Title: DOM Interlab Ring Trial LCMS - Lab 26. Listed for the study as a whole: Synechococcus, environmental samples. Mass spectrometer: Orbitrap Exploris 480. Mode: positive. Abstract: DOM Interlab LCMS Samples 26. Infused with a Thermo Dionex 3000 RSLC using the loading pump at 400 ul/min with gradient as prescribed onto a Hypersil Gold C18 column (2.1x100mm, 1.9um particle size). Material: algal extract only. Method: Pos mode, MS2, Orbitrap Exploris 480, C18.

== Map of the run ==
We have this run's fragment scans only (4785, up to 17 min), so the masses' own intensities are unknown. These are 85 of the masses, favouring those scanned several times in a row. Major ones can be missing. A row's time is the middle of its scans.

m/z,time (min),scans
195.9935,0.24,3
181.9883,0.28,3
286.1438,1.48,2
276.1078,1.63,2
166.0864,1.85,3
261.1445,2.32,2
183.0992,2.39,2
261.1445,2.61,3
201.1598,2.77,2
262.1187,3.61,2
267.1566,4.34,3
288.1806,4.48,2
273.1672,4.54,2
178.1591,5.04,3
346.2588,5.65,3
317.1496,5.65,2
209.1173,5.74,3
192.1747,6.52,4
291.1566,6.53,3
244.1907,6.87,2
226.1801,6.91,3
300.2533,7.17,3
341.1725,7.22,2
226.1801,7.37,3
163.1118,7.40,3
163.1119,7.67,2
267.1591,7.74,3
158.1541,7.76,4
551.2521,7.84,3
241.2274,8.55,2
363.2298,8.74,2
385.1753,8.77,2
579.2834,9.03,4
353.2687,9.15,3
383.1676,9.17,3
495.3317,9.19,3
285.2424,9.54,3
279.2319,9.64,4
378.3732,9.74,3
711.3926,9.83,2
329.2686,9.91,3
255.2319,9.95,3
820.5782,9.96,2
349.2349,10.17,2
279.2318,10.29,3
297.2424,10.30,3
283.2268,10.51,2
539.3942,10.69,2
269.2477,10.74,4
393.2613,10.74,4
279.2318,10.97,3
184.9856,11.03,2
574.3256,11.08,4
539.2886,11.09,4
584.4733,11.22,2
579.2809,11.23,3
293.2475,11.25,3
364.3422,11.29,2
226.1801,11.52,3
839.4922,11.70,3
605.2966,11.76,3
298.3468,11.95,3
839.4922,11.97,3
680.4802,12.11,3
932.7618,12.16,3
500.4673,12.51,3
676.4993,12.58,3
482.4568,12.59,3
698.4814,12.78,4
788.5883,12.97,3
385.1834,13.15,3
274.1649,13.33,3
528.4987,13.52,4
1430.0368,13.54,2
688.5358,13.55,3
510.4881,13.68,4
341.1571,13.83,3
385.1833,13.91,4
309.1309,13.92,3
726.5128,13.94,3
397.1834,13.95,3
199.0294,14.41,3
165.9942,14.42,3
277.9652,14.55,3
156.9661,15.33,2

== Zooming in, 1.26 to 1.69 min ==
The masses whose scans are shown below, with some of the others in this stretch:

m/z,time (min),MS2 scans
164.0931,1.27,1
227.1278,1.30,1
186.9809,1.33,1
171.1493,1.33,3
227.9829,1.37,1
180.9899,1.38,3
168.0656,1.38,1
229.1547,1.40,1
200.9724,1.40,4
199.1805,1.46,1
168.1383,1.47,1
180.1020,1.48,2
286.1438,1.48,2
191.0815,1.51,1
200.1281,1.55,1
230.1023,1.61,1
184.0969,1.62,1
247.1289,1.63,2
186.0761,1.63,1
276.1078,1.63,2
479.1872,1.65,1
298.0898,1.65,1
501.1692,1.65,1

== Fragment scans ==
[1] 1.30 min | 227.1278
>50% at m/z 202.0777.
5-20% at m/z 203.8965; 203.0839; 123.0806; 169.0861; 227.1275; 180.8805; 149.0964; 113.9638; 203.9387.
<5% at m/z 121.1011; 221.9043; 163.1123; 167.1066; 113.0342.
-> Ion C12H19O4+, likely [M+H]+ of C12H18O4; structure open. Some main peaks are unassigned, so the spectrum may be mixed.

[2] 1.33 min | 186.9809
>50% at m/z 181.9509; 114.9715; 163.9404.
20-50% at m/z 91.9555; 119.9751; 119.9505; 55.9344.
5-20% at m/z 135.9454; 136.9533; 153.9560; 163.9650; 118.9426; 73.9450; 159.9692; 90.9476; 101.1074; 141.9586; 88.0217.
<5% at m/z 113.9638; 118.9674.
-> Likely inorganic or metal-containing ion.

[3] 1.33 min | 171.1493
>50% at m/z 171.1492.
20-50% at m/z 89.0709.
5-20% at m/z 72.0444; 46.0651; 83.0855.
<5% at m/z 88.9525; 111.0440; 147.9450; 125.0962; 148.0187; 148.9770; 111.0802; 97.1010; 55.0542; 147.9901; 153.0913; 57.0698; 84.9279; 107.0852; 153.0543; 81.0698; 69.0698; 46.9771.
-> Ion C9H19N2O+, likely [M+H]+ of C9H18N2O; structure open.
Peak formulas, by exact mass:
46.0651 C2H8N+ loss of C7H11NO
55.0542 C4H7+ loss of C5H12N2O
57.0698 C4H9+ loss of C5H10N2O
69.0698 C5H9+ loss of C4H10N2O
72.0444 C3H6NO+ loss of C6H13N
81.0698 C6H9+ loss of C3H10N2O
83.0855 C6H11+ loss of C3H8N2O
89.0709 C3H9N2O+ loss of C6H10
97.1010 C7H13+ loss of C2H6N2O
107.0852 C8H11+
111.0802 C7H11O+ loss of C2H8N2
125.0962 C8H13O+ loss of CH6N2
171.1492 precursor
Structure candidates for C9H18N2O [M+H]+, most likely first:
3-Cyclohexyl-1,1-dimethylurea, CN(C)C(=O)NC1CCCCC1, p=45%
other, p=55%

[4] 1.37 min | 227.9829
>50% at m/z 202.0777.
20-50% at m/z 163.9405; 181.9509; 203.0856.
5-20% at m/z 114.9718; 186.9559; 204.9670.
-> Likely inorganic or metal-containing ion.

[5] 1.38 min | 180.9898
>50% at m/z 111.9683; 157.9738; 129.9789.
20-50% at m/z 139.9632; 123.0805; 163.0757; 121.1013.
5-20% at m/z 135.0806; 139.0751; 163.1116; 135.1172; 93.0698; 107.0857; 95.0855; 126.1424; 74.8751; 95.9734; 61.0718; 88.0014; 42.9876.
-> Unassigned.

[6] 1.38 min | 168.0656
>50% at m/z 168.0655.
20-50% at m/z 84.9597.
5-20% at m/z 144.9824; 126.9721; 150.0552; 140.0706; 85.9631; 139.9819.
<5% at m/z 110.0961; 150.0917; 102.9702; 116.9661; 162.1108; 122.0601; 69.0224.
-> Ion formula C8H10NO3+; adduct and structure open. A better scan would help confirm this.

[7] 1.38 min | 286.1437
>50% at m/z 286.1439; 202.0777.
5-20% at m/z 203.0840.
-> Tentative composition C17H20NO3+.

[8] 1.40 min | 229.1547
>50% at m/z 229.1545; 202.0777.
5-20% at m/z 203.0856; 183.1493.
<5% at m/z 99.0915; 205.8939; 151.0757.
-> Tentative composition C11H21N2O3+. The call may need more than this one scan.

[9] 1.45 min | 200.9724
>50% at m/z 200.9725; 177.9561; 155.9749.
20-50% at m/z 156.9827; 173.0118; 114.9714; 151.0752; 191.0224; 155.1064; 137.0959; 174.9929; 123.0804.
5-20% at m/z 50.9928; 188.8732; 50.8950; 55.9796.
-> Likely iron adduct ion: FeC5H7NO4+.

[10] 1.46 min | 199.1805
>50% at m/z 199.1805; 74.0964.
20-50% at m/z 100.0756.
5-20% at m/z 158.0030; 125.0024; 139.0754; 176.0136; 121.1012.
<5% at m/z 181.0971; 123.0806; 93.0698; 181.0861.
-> [M+H]+ of C11H22N2O; a weak lead is 3-cyclohexyl-1,1-diethylurea, CCN(CC)C(=O)NC1CCCCC1 or something close to it.
Peak formulas, by exact mass:
74.0964 C4H12N+ loss of C7H11NO
93.0698 C7H9+
100.0756 C5H10NO+ loss of C6H13N
121.1012 C9H13+
199.1805 precursor
Structure candidates for C11H22N2O [M+H]+, most likely first:
3-cyclohexyl-1,1-diethylurea, CCN(CC)C(=O)NC1CCCCC1, p=47%
other, p=53%

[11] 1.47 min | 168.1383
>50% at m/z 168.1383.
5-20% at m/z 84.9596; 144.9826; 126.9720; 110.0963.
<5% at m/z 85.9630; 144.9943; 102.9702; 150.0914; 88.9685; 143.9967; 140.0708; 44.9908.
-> Tentative composition C10H18NO+. A better scan would help confirm this.

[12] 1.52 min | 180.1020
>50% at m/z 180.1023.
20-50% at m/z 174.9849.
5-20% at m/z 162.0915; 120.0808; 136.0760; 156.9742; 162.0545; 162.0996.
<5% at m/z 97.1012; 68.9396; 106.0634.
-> Ion C10H14NO2+, likely [M+H]+ of C10H13NO2; structure open.

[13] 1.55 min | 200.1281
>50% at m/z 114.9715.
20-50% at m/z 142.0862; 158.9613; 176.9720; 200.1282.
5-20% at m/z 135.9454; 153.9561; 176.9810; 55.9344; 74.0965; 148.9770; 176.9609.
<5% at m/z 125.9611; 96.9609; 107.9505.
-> Tentative composition C10H18NO3+. The call may need more than this one scan. Some main peaks are unassigned, so the spectrum may be mixed.

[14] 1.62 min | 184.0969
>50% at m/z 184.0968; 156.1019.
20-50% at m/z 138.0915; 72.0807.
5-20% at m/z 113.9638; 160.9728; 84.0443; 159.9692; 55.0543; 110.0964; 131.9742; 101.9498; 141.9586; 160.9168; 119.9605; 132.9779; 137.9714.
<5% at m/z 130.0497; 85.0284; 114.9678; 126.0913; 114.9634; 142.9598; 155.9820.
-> Ion formula C9H14NO3+; adduct and structure open. Possibly formed in the source.
Peak formulas, by exact mass:
55.0543 C4H7+ loss of C5H7NO3
72.0807 C4H10N+ loss of C5H4O3
84.0443 C4H6NO+ loss of C5H8O2
85.0284 C4H5O2+ loss of C5H9NO
110.0964 C7H12N+ loss of C2H2O3
126.0913 C7H12NO+ loss of C2H2O2
130.0497 C5H8NO3+ loss of C4H6
138.0915 C8H12NO+ loss of CH2O2
156.1019 C8H14NO2+ loss of CO
184.0968 precursor

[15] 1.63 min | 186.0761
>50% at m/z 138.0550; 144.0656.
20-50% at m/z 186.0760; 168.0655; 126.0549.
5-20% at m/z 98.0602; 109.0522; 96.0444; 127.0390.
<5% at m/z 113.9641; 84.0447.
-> Ion formula C8H12NO4+; adduct and structure open.
Peak formulas, by exact mass:
84.0447 C4H6NO+ loss of C4H6O3
96.0444 C5H6NO+ loss of C3H6O3
98.0602 C5H8NO+ loss of C3H4O3
126.0549 C6H8NO2+ loss of C2H4O2
127.0390 C6H7O3+ loss of C2H5NO
138.0550 C7H8NO2+ loss of CH4O2
144.0656 C6H10NO3+ loss of C2H2O
168.0655 C8H10NO3+ loss of H2O
186.0760 precursor

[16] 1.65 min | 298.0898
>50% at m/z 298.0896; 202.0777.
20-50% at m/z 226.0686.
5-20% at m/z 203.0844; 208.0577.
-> Ion formula C11H17NNaO7+; adduct and structure open. This ion alone may not settle the call.

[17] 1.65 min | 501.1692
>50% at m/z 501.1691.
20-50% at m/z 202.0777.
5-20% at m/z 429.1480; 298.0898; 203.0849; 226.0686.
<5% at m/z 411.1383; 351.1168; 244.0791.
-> Ion formula C19H30N2NaO12+; adduct and structure open. This ion alone may not settle the call.
Peak formulas, by exact mass:
226.0686 C8H13NNaO5+
244.0791 C8H15NNaO6+
298.0898 C11H17NNaO7+
351.1168 C14H20N2NaO7+ loss of C5H10O5
411.1383 C16H24N2NaO9+ loss of C3H6O3
429.1480 C16H26N2NaO10+ loss of C3H4O2
501.1691 precursor

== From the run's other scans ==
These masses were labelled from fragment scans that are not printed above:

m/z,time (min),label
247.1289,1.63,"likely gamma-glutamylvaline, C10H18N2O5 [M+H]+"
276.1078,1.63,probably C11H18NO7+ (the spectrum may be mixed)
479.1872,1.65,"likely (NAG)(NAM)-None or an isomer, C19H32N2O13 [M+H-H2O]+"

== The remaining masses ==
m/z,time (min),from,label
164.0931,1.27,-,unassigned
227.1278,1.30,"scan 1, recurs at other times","probably C12H18O4 [M+H]+ (the spectrum may be mixed) (perhaps background, or a peak's tail)"
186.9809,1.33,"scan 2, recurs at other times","probably an inorganic or metal-containing ion (perhaps background, or a peak's tail)"
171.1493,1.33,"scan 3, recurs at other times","probably C9H18N2O [M+H]+ (perhaps background, or a peak's tail)"
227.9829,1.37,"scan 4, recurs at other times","probably an inorganic or metal-containing ion (perhaps background, or a peak's tail)"
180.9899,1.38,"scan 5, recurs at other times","unassigned (perhaps background, or a peak's tail)"
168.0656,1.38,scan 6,probably C8H10NO3+
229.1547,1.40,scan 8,tentatively C11H21N2O3+
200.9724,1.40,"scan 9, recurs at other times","probably an iron adduct ion (perhaps background, or a peak's tail)"
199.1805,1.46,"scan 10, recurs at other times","tentatively 3-cyclohexyl-1,1-diethylurea or an isomer, C11H22N2O [M+H]+ (perhaps background, or a peak's tail)"
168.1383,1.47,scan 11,tentatively C10H18NO+
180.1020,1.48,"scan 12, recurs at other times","probably C10H13NO2 [M+H]+ (perhaps background, or a peak's tail)"
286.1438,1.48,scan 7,tentatively C17H20NO3+
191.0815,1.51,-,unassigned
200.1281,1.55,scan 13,tentatively C10H18NO3+ (the spectrum may be mixed)
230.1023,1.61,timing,probably [M+H-NH3]+ of the molecule that gives 247.1289 (likely gamma-glutamylvaline)
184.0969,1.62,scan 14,C9H14NO3+
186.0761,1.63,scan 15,C8H12NO4+
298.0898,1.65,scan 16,probably C11H17NNaO7+
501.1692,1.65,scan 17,probably C19H30N2NaO12+

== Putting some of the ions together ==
- At 1.63 min, 2 masses probably come from one molecule, likely gamma-glutamylvaline (C10H18N2O5): 247.1289 [M+H]+ and 230.1023 [M+H-NH3]+.